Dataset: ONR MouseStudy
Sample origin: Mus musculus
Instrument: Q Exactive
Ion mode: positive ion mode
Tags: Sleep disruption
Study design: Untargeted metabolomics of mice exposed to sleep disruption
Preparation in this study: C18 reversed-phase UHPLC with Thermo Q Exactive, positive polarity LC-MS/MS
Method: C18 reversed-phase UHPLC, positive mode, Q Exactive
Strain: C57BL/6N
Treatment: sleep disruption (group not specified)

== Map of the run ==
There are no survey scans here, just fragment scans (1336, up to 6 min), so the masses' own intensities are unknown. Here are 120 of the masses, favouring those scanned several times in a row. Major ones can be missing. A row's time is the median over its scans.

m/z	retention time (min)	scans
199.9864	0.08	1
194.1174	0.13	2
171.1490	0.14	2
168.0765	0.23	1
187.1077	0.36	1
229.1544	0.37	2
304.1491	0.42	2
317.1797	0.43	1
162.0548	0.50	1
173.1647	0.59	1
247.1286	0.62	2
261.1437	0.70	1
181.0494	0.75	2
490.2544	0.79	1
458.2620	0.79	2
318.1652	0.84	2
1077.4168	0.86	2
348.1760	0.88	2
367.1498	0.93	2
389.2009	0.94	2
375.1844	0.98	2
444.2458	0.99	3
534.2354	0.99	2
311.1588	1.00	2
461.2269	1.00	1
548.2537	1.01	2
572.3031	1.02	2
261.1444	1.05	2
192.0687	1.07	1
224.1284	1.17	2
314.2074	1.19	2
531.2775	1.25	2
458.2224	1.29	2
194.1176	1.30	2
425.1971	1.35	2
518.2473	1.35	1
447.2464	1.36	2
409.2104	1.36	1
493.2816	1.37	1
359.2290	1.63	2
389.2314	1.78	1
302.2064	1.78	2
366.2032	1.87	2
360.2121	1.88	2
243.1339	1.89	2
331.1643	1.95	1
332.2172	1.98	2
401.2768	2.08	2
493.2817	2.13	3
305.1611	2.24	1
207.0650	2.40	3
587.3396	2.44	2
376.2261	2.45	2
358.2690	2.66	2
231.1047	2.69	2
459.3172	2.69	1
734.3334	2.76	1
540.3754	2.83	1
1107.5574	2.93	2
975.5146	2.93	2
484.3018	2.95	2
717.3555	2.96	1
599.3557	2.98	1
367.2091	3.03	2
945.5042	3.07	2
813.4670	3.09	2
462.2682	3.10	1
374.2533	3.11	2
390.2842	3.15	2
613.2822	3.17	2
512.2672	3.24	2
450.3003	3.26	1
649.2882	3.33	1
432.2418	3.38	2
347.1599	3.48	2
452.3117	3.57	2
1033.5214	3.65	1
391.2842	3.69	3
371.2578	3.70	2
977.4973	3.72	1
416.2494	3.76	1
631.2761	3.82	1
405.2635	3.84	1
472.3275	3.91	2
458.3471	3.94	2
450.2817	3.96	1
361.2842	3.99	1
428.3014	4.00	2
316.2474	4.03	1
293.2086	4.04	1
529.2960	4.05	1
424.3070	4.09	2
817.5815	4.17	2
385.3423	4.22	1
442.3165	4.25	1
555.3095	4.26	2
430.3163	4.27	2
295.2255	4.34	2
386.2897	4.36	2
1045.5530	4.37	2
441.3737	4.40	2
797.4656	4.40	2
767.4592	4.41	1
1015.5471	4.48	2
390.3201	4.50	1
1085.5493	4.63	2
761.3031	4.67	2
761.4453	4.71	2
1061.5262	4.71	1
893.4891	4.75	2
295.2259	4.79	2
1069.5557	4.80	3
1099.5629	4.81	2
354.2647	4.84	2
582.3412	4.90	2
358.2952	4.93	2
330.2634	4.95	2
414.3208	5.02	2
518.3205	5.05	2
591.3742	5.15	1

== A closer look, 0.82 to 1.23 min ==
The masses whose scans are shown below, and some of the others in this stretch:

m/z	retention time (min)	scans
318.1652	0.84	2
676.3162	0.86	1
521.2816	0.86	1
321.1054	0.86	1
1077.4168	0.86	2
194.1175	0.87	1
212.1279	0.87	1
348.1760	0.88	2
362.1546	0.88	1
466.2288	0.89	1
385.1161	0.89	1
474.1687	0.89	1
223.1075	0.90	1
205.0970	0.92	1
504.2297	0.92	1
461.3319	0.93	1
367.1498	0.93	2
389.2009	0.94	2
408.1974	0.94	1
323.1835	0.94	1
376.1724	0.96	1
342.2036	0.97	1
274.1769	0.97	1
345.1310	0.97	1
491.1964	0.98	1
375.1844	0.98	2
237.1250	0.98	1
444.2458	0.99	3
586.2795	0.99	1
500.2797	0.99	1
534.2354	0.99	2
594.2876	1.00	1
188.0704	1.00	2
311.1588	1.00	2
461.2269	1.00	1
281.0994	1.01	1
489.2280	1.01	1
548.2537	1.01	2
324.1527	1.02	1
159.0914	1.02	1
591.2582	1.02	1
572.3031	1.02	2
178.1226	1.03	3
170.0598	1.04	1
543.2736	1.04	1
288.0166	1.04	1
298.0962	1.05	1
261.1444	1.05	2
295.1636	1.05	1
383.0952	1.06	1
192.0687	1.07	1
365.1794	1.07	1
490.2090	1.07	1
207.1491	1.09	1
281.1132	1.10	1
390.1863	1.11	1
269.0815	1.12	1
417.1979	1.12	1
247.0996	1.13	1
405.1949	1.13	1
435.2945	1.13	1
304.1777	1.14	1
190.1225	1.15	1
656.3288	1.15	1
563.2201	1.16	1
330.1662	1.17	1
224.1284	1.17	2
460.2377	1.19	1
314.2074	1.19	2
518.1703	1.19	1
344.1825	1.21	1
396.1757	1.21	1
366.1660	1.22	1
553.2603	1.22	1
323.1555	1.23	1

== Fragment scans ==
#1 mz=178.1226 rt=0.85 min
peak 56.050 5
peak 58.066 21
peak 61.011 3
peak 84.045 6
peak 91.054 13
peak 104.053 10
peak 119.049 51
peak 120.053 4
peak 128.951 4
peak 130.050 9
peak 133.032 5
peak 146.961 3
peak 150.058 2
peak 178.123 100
Ion C11H16NO+, likely [M+H]+ of C11H15NO; structure open. A better scan would help confirm this. Estimated probability 0.86.
Annotated peaks:
  178.123 = C11H16NO+ precursor
  119.049 = C8H7O+
  91.054 = C7H7+
  84.045 = C4H6NO+
  58.066 = C3H8N+
  56.050 = C3H6N+

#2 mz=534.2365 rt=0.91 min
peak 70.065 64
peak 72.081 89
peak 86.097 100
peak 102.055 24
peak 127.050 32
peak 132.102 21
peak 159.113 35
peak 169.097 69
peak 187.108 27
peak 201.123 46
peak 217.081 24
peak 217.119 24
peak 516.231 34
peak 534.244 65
By mass alone: 169.097 C8H13N2O2+, 132.102 C6H14NO2+, 127.050 C5H7N2O2+, 102.055 C4H8NO2+, 86.097 C5H12N+, 72.081 C4H10N+, 70.065 C4H8N+.

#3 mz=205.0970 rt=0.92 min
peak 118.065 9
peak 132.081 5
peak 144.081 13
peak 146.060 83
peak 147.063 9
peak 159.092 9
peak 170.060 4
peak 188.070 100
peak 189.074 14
C11H12N2O2, seen as [M+H]+. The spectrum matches Tryptophan, c1ccc2[nH]cc(CC(N)C(=O)O)c2c1 (MSI level 2). Could also be O=C(O)CNCc1c[nH]c2ccccc12.
Annotated peaks:
  188.070 = C11H10NO2+
  170.060 = C11H8NO+
  159.092 = C10H11N2+
  146.060 = C9H8NO+
  144.081 = C10H10N+
  132.081 = C9H10N+
  118.065 = C8H8N+

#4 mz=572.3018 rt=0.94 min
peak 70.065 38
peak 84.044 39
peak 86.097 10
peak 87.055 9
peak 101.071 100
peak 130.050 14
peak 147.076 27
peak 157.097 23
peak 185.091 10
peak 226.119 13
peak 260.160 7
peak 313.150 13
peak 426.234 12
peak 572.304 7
Ion C24H42N7O9+, likely [M+H]+ of C24H41N7O9; structure open. Estimated probability 0.95. Class: Polypeptides.
Annotated peaks:
  572.304 = C24H42N7O9+ precursor
  426.234 = C19H32N5O6+
  260.160 = C11H22N3O4+
  226.119 = C10H16N3O3+
  185.091 = C8H13N2O3+
  157.097 = C7H13N2O2+
  147.076 = C5H11N2O3+
  130.050 = C5H8NO3+
  101.071 = C4H9N2O+
  87.055 = C3H7N2O+
  86.097 = C5H12N+
  84.044 = C4H6NO+
  70.065 = C4H8N+

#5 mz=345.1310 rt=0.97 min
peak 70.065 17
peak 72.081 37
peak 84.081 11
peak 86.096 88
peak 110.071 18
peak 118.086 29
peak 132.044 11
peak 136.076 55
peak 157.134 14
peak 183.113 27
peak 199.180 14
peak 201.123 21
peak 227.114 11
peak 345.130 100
By mass alone: 157.134 C8H17N2O+, 136.076 C8H10NO+, 118.086 C5H12NO2+, 110.071 C5H8N3+, 86.096 C5H12N+, 84.081 C5H10N+, 72.081 C4H10N+, 70.065 C4H8N+. Ranked ion formulas (unconfirmed): C15H17N6O4+ 0.20.

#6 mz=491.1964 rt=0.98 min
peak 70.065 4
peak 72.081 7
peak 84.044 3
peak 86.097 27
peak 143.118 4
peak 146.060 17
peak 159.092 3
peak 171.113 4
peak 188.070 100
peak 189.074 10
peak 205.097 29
Tentative composition C19H31N4O11+. A better scan would help confirm this. Estimated probability 0.79.
Annotated peaks:
  205.097 = C11H13N2O2+
  188.070 = C11H10NO2+
  146.060 = C9H8NO+
  143.118 = C7H15N2O+
  86.097 = C5H12N+
  72.081 = C4H10N+

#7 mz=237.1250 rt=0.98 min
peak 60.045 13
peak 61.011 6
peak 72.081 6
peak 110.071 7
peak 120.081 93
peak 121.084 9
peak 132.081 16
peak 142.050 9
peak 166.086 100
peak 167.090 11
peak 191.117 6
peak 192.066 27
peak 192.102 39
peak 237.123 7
By mass alone: 142.050 C6H8NO3+, 132.081 C9H10N+, 120.081 C8H10N+, 72.081 C4H10N+, 60.045 C2H6NO+.

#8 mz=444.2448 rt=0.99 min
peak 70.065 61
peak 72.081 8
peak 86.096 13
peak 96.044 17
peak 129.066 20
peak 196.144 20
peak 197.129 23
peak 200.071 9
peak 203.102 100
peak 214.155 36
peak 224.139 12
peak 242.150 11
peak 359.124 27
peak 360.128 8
Ion C19H34N5O7+, likely [M+H]+ of C19H33N5O7; structure open. Estimated probability 0.93. Class: Polypeptides.
Annotated peaks:
  242.150 = C11H20N3O3+
  224.139 = C11H18N3O2+
  214.155 = C10H20N3O2+
  203.102 = C8H15N2O4+
  200.071 = C12H10NO2+
  197.129 = C10H17N2O2+
  196.144 = C10H18N3O+
  129.066 = C5H9N2O2+
  96.044 = C5H6NO+
  86.096 = C5H12N+
  72.081 = C4H10N+
  70.065 = C4H8N+

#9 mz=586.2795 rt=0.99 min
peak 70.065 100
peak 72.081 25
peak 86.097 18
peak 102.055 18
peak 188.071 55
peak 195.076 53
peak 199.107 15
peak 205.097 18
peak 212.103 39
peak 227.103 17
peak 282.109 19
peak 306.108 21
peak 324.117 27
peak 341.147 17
Ion C24H40N7O10+, likely [M+H]+ of C24H39N7O10; structure open. Estimated probability 0.98. Class: Polypeptides.
Annotated peaks:
  306.108 = C14H16N3O5+
  212.103 = C9H14N3O3+
  205.097 = C11H13N2O2+
  199.107 = C9H15N2O3+
  195.076 = C9H11N2O3+
  188.071 = C11H10NO2+
  102.055 = C4H8NO2+
  86.097 = C5H12N+
  72.081 = C4H10N+
  70.065 = C4H8N+

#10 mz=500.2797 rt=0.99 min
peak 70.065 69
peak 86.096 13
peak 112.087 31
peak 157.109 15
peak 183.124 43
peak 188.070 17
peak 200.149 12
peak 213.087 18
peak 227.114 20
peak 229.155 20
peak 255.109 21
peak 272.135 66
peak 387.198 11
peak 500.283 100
Ion C21H38N7O7+, likely [M+H]+ of C21H37N7O7; structure open. Estimated probability 0.92.
Annotated peaks:
  500.283 = C21H38N7O7+ precursor
  387.198 = C15H27N6O6+
  272.135 = C10H18N5O4+
  255.109 = C10H15N4O4+
  229.155 = C11H21N2O3+
  227.114 = C9H15N4O3+
  200.149 = C8H18N5O+
  188.070 = C11H10NO2+
  183.124 = C8H15N4O+
  157.109 = C6H13N4O+
  112.087 = C5H10N3+
  86.096 = C5H12N+
  70.065 = C4H8N+

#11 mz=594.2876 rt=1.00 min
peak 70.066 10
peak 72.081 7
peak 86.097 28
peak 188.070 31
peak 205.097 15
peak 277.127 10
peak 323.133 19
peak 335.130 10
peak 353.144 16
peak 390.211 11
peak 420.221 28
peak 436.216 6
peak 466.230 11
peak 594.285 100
By mass alone: 86.097 C5H12N+, 72.081 C4H10N+, 70.066 C4H8N+.

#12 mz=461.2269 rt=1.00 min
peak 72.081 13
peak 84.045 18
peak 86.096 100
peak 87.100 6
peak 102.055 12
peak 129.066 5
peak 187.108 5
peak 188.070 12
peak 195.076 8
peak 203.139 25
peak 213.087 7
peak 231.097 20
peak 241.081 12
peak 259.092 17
Ion C19H33N4O9+, likely [M+H]+ of C19H32N4O9; structure open. Estimated probability 0.90.
Annotated peaks:
  259.092 = C10H15N2O6+
  241.081 = C10H13N2O5+
  231.097 = C9H15N2O5+
  213.087 = C9H13N2O4+
  203.139 = C9H19N2O3+
  195.076 = C9H11N2O3+
  188.070 = C11H10NO2+
  187.108 = C8H15N2O3+
  129.066 = C5H9N2O2+
  102.055 = C4H8NO2+
  86.096 = C5H12N+
  84.045 = C4H6NO+
  72.081 = C4H10N+

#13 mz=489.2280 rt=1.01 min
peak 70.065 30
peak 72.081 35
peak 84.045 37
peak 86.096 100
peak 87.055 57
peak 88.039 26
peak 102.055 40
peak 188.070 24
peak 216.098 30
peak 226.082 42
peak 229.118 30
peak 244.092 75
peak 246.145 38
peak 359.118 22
Tentatively CCC(C)C(NC(=O)C(CC(N)=O)NC(=O)C(CCC(=O)O)NC(=O)C(N)CC(N)=O)C(=O)O or a related isomer (C19H32N6O9, [M+H]+). Estimated probability 0.52. Class: Polypeptides.
Annotated peaks:
  359.118 = C13H19N4O8+
  246.145 = C10H20N3O4+
  244.092 = C9H14N3O5+
  229.118 = C10H17N2O4+
  226.082 = C9H12N3O4+
  216.098 = C8H14N3O4+
  188.070 = C11H10NO2+
  102.055 = C4H8NO2+
  88.039 = C3H6NO2+
  87.055 = C3H7N2O+
  86.096 = C5H12N+
  84.045 = C4H6NO+
  72.081 = C4H10N+
  70.065 = C4H8N+
Chance of each structure for C19H32N6O9 [M+H]+:
  CCC(C)C(NC(=O)C(CC(N)=O)NC(=O)C(CCC(=O)O)NC(=O)C(N)CC(N)=O)C(=O)O (19%)
  CC(C)CC(NC(=O)C(CC(N)=O)NC(=O)C(CCC(=O)O)NC(=O)C(N)CC(N)=O)C(=O)O (in silico) (5%)
  something else (76%)

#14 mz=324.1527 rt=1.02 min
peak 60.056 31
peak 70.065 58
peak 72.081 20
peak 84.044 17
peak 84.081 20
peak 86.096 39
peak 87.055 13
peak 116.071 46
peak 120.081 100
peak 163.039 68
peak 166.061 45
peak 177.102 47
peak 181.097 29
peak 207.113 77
By mass alone: 120.081 C8H10N+, 116.071 C5H10NO2+, 87.055 C3H7N2O+, 86.096 C5H12N+, 84.081 C5H10N+, 84.044 C4H6NO+, 72.081 C4H10N+, 70.065 C4H8N+. Ranked ion formulas (unconfirmed): C13H23N3NaO5+ 0.12.

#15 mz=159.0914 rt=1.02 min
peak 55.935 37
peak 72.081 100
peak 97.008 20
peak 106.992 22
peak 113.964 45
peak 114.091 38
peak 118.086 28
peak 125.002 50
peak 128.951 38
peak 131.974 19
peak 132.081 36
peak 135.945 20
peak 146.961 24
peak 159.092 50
Tentative composition C10H11N2+. Some main peaks are unassigned, so the spectrum may be mixed.

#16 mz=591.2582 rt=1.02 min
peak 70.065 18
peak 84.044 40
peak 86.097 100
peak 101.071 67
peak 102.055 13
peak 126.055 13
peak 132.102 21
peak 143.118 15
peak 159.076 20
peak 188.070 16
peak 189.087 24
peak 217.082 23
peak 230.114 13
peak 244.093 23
By mass alone: 159.076 C6H11N2O3+, 143.118 C7H15N2O+, 126.055 C6H8NO2+, 102.055 C4H8NO2+, 101.071 C4H9N2O+, 86.097 C5H12N+, 84.044 C4H6NO+, 70.065 C4H8N+.

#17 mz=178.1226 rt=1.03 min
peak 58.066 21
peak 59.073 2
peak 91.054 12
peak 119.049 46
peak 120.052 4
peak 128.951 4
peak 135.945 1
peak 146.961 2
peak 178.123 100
The ion is C11H16NO+. A better scan would help confirm this. Estimated probability 0.98.
Annotated peaks:
  178.123 = C11H16NO+ precursor
  119.049 = C8H7O+
  91.054 = C7H7+
  58.066 = C3H8N+
Chance of each structure for C11H16NO [M]+:
  (2-formylphenyl)methyl-trimethylazanium, C[N+](C)(C)Cc1ccccc1C=O (34%)
  (3-formylphenyl)methyl-trimethylazanium, C[N+](C)(C)Cc1cccc(C=O)c1 (17%)
  trimethyl(phenacyl)azanium, C[N+](C)(C)CC(=O)c1ccccc1 (7%)
  (4-formylphenyl)methyl-trimethylazanium, C[N+](C)(C)Cc1ccc(C=O)cc1 (5%)
  something else (37%)

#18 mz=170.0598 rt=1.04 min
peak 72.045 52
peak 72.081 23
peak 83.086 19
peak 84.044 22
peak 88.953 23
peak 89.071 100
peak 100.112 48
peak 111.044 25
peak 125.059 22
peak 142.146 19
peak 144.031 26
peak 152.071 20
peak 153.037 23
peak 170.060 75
The ion is C11H8NO+. Another ion of the same compound would help confirm this. Some main peaks are unassigned, so the spectrum may be mixed.

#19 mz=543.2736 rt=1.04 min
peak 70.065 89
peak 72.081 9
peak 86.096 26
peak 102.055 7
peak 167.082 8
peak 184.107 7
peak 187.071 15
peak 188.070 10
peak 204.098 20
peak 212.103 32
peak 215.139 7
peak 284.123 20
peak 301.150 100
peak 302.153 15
Ion C23H39N6O9+, likely [M+H]+ of C23H38N6O9; structure open. Estimated probability 0.86.
Annotated peaks:
  284.123 = C12H18N3O5+
  215.139 = C10H19N2O3+
  212.103 = C9H14N3O3+
  204.098 = C7H14N3O4+
  188.070 = C11H10NO2+
  187.071 = C7H11N2O4+
  184.107 = C8H14N3O2+
  167.082 = C8H11N2O2+
  102.055 = C4H8NO2+
  86.096 = C5H12N+
  72.081 = C4H10N+
  70.065 = C4H8N+

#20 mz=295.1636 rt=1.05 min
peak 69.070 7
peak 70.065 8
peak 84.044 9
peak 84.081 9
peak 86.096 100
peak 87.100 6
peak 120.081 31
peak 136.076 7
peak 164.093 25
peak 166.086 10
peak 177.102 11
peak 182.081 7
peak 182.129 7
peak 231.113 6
Ion C15H23N2O4+, likely [M+H]+ of C15H22N2O4; structure open. Estimated probability 0.99. Class: Carboxylic acids and derivatives.
Annotated peaks:
  231.113 = C13H15N2O2+
  182.081 = C9H12NO3+
  177.102 = C10H13N2O+
  166.086 = C9H12NO2+
  136.076 = C8H10NO+
  120.081 = C8H10N+
  86.096 = C5H12N+
  84.081 = C5H10N+
  84.044 = C4H6NO+
  70.065 = C4H8N+
  69.070 = C5H9+
Chance of each structure for C15H22N2O4 [M+H]+:
  Ile-Tyr, CCC(C)C(N)C(=O)NC(Cc1ccc(O)cc1)C(=O)O (27%)
  H-Leu-Tyr-OH, CC(C)CC(N)C(=O)NC(Cc1ccc(O)cc1)C(=O)O (11%)
  something else (62%)

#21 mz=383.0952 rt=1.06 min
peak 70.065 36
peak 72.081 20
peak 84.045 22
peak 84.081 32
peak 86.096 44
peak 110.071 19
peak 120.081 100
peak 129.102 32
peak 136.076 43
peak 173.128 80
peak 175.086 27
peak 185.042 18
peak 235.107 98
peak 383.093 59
By mass alone: 136.076 C8H10NO+, 120.081 C8H10N+, 110.071 C5H8N3+, 86.096 C5H12N+, 84.081 C5H10N+, 84.045 C4H6NO+, 72.081 C4H10N+, 70.065 C4H8N+. Ranked ion formulas (unconfirmed): C11H20N4O9P+ 0.26.

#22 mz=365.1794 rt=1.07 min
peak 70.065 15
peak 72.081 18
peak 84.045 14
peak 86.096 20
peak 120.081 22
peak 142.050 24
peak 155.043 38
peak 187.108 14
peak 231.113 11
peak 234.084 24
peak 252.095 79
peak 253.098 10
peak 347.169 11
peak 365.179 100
Tentative composition C15H26N4NaO5+. Estimated probability 0.58.
Annotated peaks:
  365.179 = C15H26N4NaO5+ precursor
  347.169 = C15H24N4NaO4+
  252.095 = C9H15N3NaO4+
  234.084 = C9H13N3NaO3+
  231.113 = C13H15N2O2+
  187.108 = C8H15N2O3+
  155.043 = C4H8N2NaO3+
  142.050 = C6H8NO3+
  120.081 = C8H10N+
  86.096 = C5H12N+
  84.045 = C4H6NO+
  72.081 = C4H10N+
  70.065 = C4H8N+
Chance of each structure for C15H26N4O5 [M+Na]+:
  Ile-Pro-Asn, CCC(C)C(N)C(=O)N1CCCC1C(=O)NC(CC(N)=O)C(=O)O (14%)
  CC(C)CC(N)C(=O)N1CCCC1C(=O)NCC(=O)NCC(=O)O (7%)
  Ile-Asn-Pro, CCC(C)C(N)C(=O)NC(CC(N)=O)C(=O)N1CCCC1C(=O)O (6%)
  something else (73%)

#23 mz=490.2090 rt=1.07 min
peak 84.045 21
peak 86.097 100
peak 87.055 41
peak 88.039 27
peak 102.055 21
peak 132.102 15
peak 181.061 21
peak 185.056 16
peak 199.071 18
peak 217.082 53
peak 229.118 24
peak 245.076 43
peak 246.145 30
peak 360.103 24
By mass alone: 132.102 C6H14NO2+, 102.055 C4H8NO2+, 88.039 C3H6NO2+, 87.055 C3H7N2O+, 86.097 C5H12N+, 84.045 C4H6NO+.

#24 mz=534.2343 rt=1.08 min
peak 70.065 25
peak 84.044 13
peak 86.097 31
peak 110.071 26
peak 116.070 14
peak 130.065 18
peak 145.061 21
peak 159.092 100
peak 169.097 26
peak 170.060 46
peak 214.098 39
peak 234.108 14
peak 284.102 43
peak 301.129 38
Tentative composition C28H32N5O6+. Estimated probability 0.82.
Annotated peaks:
  301.129 = C15H17N4O3+
  284.102 = C15H14N3O3+
  234.108 = C8H16N3O5+
  214.098 = C12H12N3O+
  170.060 = C11H8NO+
  169.097 = C8H13N2O2+
  159.092 = C10H11N2+
  145.061 = C5H9N2O3+
  130.065 = C9H8N+
  116.070 = C5H10NO2+
  110.071 = C5H8N3+
  86.097 = C5H12N+
  84.044 = C4H6NO+
  70.065 = C4H8N+

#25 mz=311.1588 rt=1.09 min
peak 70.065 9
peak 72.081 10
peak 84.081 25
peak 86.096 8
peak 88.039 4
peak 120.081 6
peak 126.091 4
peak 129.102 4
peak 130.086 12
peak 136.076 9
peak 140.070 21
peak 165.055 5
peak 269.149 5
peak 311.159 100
Tentative composition C15H23N2O5+. Estimated probability 0.72.
Annotated peaks:
  311.159 = C15H23N2O5+ precursor
  269.149 = C13H21N2O4+
  165.055 = C9H9O3+
  140.070 = C7H10NO2+
  136.076 = C8H10NO+
  130.086 = C6H12NO2+
  129.102 = C6H13N2O+
  126.091 = C7H12NO+
  120.081 = C8H10N+
  88.039 = C3H6NO2+
  86.096 = C5H12N+
  84.081 = C5H10N+
  72.081 = C4H10N+
  70.065 = C4H8N+

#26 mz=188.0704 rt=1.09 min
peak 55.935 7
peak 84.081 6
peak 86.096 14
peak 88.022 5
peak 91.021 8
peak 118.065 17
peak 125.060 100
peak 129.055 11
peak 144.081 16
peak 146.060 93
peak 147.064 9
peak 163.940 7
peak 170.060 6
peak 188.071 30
Comes out with scan 3, and together they fit one molecule, C11H12N2O2, as [M+H]+ there and [M+H-NH3]+ here. That would make the ion C11H10NO2+.
Annotated peaks:
  188.071 = C11H10NO2+ precursor
  170.060 = C11H8NO+
  146.060 = C9H8NO+
  144.081 = C10H10N+
  118.065 = C8H8N+

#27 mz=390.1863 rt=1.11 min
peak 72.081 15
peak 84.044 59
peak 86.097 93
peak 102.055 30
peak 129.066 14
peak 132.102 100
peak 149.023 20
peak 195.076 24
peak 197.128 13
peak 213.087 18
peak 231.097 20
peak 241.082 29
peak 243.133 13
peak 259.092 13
Tentatively Glu-Glu-Leu, CC(C)CC(NC(=O)C(CCC(=O)O)NC(=O)C(N)CCC(=O)O)C(=O)O or a related isomer (C16H27N3O8, [M+H]+). Estimated probability 0.52.
Annotated peaks:
  259.092 = C10H15N2O6+
  243.133 = C11H19N2O4+
  241.082 = C10H13N2O5+
  231.097 = C9H15N2O5+
  213.087 = C9H13N2O4+
  197.128 = C10H17N2O2+
  195.076 = C9H11N2O3+
  149.023 = C8H5O3+
  132.102 = C6H14NO2+
  129.066 = C5H9N2O2+
  102.055 = C4H8NO2+
  86.097 = C5H12N+
  84.044 = C4H6NO+
  72.081 = C4H10N+
Chance of each structure for C16H27N3O8 [M+H]+:
  Glu-Glu-Leu, CC(C)CC(NC(=O)C(CCC(=O)O)NC(=O)C(N)CCC(=O)O)C(=O)O (34%)
  Glu-Glu-Ile, CCC(C)C(NC(=O)C(CCC(=O)O)NC(=O)C(N)CCC(=O)O)C(=O)O (10%)
  something else (56%)

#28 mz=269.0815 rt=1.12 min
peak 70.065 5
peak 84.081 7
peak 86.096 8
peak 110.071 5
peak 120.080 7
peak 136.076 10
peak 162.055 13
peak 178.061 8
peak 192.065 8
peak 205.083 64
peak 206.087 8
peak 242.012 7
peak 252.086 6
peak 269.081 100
By mass alone: 136.076 C8H10NO+, 120.080 C8H10N+, 110.071 C5H8N3+, 86.096 C5H12N+, 84.081 C5H10N+, 70.065 C4H8N+.

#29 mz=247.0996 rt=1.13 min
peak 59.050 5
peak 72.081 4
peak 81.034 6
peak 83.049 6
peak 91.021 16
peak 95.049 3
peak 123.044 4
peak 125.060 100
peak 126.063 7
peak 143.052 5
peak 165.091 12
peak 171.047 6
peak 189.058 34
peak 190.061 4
Ion C11H19O4S+, likely [M+H]+ of C11H18O4S; structure open. Estimated probability 0.83.
Annotated peaks:
  189.058 = C8H13O3S+
  171.047 = C8H11O2S+
  165.091 = C10H13O2+
  143.052 = C7H11OS+
  125.060 = C7H9O2+
  91.021 = C3H7OS+
  83.049 = C5H7O+
  81.034 = C5H5O+
  59.050 = C3H7O+

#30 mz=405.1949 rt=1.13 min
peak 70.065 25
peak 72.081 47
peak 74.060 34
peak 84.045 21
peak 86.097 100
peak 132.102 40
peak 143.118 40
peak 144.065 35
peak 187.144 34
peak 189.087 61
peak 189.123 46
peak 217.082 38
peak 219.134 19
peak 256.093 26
Ion C16H29N4O8+, likely [M+H]+ of C16H28N4O8; structure open. Estimated probability 0.87. Class: Polypeptides.
Annotated peaks:
  256.093 = C10H14N3O5+
  219.134 = C9H19N2O4+
  217.082 = C8H13N2O5+
  189.123 = C8H17N2O3+
  189.087 = C7H13N2O4+
  187.144 = C9H19N2O2+
  144.065 = C6H10NO3+
  143.118 = C7H15N2O+
  132.102 = C6H14NO2+
  86.097 = C5H12N+
  84.045 = C4H6NO+
  74.060 = C3H8NO+
  72.081 = C4H10N+
  70.065 = C4H8N+

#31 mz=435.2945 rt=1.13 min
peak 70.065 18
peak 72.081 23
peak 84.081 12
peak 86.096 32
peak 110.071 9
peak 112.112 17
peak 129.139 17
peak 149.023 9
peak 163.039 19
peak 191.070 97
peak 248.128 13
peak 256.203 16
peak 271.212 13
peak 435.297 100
Tentative composition C23H39N4O4+. A better scan would help confirm this. Estimated probability 0.66.
Annotated peaks:
  435.297 = C23H39N4O4+ precursor
  271.212 = C13H27N4O2+
  248.128 = C14H18NO3+
  191.070 = C11H11O3+
  163.039 = C9H7O3+
  149.023 = C8H5O3+
  129.139 = C7H17N2+
  112.112 = C7H14N+
  110.071 = C5H8N3+
  86.096 = C5H12N+
  84.081 = C5H10N+
  72.081 = C4H10N+
  70.065 = C4H8N+

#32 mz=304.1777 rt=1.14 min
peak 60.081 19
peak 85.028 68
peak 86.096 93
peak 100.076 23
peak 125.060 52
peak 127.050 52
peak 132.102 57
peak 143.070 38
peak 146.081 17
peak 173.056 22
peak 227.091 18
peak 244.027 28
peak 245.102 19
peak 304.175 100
Ion C14H26NO6+, likely [M+H]+ of C14H25NO6; structure open. Estimated probability 0.72.
Annotated peaks:
  304.175 = C14H26NO6+ precursor
  245.102 = C11H17O6+
  227.091 = C11H15O5+
  146.081 = C6H12NO3+
  143.070 = C7H11O3+
  132.102 = C6H14NO2+
  125.060 = C7H9O2+
  100.076 = C5H10NO+
  86.096 = C5H12N+
  85.028 = C4H5O2+
  60.081 = C3H10N+

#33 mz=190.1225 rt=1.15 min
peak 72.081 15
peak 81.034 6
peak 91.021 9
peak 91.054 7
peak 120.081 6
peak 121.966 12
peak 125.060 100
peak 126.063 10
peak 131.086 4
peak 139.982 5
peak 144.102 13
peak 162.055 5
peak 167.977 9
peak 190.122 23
Ion C12H16NO+, likely [M+H]+ of C12H15NO; structure open. Some main peaks are unassigned, so the spectrum may be mixed.

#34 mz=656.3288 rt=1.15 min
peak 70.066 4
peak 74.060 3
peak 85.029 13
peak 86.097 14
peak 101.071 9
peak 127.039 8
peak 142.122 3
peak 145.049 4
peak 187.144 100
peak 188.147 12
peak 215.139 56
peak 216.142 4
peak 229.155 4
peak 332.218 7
By mass alone: 127.039 C6H7O3+, 101.071 C4H9N2O+, 86.097 C5H12N+, 85.029 C4H5O2+.

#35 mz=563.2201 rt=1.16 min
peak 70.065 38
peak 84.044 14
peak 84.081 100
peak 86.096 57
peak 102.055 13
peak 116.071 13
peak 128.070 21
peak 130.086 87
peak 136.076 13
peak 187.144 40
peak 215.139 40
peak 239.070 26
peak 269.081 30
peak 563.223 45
Tentative composition C27H35N2O11+. A better scan would help confirm this. Estimated probability 0.66.
Annotated peaks:
  563.223 = C27H35N2O11+ precursor
  269.081 = C16H13O4+
  239.070 = C15H11O3+
  215.139 = C10H19N2O3+
  187.144 = C9H19N2O2+
  136.076 = C8H10NO+
  130.086 = C6H12NO2+
  128.070 = C6H10NO2+
  116.071 = C5H10NO2+
  102.055 = C4H8NO2+
  86.096 = C5H12N+
  84.081 = C5H10N+
  84.044 = C4H6NO+
  70.065 = C4H8N+

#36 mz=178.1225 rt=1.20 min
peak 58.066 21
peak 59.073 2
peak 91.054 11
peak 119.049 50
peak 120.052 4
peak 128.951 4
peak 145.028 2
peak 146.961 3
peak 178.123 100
The ion is C11H16NO+. A better scan would help confirm this. Estimated probability 0.98.
Annotated peaks:
  178.123 = C11H16NO+ precursor
  119.049 = C8H7O+
  91.054 = C7H7+
  58.066 = C3H8N+
Chance of each structure for C11H16NO [M]+:
  (2-formylphenyl)methyl-trimethylazanium, C[N+](C)(C)Cc1ccccc1C=O (34%)
  (3-formylphenyl)methyl-trimethylazanium, C[N+](C)(C)Cc1cccc(C=O)c1 (17%)
  trimethyl(phenacyl)azanium, C[N+](C)(C)CC(=O)c1ccccc1 (7%)
  (4-formylphenyl)methyl-trimethylazanium, C[N+](C)(C)Cc1ccc(C=O)cc1 (5%)
  something else (37%)

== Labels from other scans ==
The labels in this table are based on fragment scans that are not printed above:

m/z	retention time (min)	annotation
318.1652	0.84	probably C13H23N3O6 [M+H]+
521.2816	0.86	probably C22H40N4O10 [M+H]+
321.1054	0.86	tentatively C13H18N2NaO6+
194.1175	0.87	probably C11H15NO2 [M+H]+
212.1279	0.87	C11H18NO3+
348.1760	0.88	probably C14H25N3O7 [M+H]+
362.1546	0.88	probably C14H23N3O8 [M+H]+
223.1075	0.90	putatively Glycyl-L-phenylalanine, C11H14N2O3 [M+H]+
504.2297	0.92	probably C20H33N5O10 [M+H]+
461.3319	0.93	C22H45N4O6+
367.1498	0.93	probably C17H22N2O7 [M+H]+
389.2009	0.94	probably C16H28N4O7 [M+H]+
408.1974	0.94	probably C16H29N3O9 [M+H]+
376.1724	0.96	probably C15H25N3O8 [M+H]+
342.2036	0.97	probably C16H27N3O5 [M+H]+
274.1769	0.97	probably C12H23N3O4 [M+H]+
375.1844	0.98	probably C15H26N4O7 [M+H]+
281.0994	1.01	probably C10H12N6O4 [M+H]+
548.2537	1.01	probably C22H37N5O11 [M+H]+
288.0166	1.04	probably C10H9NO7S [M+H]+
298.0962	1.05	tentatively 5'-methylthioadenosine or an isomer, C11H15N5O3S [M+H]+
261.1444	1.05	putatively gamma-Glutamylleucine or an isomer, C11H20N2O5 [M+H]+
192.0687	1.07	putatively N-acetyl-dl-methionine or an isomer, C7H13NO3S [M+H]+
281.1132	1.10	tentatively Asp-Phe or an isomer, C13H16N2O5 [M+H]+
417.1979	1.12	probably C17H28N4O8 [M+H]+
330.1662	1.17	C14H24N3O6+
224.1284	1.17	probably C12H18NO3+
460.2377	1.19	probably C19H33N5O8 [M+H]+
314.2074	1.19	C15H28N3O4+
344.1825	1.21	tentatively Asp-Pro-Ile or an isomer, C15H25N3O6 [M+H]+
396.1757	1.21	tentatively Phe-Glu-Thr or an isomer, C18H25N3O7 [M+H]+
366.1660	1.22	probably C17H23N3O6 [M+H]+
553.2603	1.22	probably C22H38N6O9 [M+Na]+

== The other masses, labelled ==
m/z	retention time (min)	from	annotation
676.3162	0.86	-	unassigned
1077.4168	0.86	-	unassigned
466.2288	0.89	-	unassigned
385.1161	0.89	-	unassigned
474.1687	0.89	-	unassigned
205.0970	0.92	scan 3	putatively Tryptophan or an isomer, C11H12N2O2 [M+H]+
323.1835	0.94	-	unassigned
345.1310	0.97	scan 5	unassigned
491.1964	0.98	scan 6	tentatively C19H31N4O11+
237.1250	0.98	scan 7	unassigned
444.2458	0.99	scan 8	probably C19H33N5O7 [M+H]+
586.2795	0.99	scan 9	probably C24H39N7O10 [M+H]+
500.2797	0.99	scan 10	probably C21H37N7O7 [M+H]+
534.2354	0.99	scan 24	tentatively C28H32N5O6+
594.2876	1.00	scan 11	unassigned
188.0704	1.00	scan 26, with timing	probably [M+H-NH3]+ of the molecule that gives 205.0970 (putatively Tryptophan or an isomer)
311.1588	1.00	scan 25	tentatively C15H23N2O5+
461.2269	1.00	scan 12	probably C19H32N4O9 [M+H]+
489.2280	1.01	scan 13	tentatively CCC(C)C(NC(=O)C(CC(N)=O)NC(=O)C(CCC(=O)O)NC(=O)C(N)CC(N)=O)C(=O)O or an isomer, C19H32N6O9 [M+H]+
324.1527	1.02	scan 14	unassigned
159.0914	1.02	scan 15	tentatively C10H11N2+ (the spectrum may be mixed)
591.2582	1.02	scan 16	unassigned
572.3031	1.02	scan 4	probably C24H41N7O9 [M+H]+
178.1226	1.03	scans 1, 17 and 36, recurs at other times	probably C11H15NO [M+H]+ (perhaps background, or a peak's tail)
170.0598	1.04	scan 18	probably C11H8NO+ (the spectrum may be mixed)
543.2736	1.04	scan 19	probably C23H38N6O9 [M+H]+
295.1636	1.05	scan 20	probably C15H22N2O4 [M+H]+
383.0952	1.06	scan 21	unassigned
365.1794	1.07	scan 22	tentatively C15H26N4NaO5+
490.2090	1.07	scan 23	unassigned
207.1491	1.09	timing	probably [M+NH4]+ of the molecule that gives 190.1225 (C12H15NO)
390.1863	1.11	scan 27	tentatively Glu-Glu-Leu or an isomer, C16H27N3O8 [M+H]+
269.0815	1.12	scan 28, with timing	probably [M+Na]+ of the molecule that gives 247.0996 (C11H18O4S)
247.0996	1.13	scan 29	probably C11H18O4S [M+H]+
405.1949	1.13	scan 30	probably C16H28N4O8 [M+H]+
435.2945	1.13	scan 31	tentatively C23H39N4O4+
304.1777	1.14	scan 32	probably C14H25NO6 [M+H]+
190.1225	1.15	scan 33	probably C12H15NO [M+H]+ (the spectrum may be mixed)
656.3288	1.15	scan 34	unassigned
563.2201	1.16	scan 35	tentatively C27H35N2O11+
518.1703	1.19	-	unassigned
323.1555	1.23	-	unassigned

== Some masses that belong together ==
- At 0.92 min, 2 masses probably come from one molecule, putatively Tryptophan or an isomer (C11H12N2O2): 205.0970 [M+H]+ and 188.0704 [M+H-NH3]+.
- At 1.13 min, 2 masses probably come from one molecule, C11H18O4S: 247.0996 [M+H]+ and 269.0815 [M+Na]+.
- At 1.15 min, 2 masses probably come from one molecule, C12H15NO: 190.1225 [M+H]+ and 207.1491 [M+NH4]+.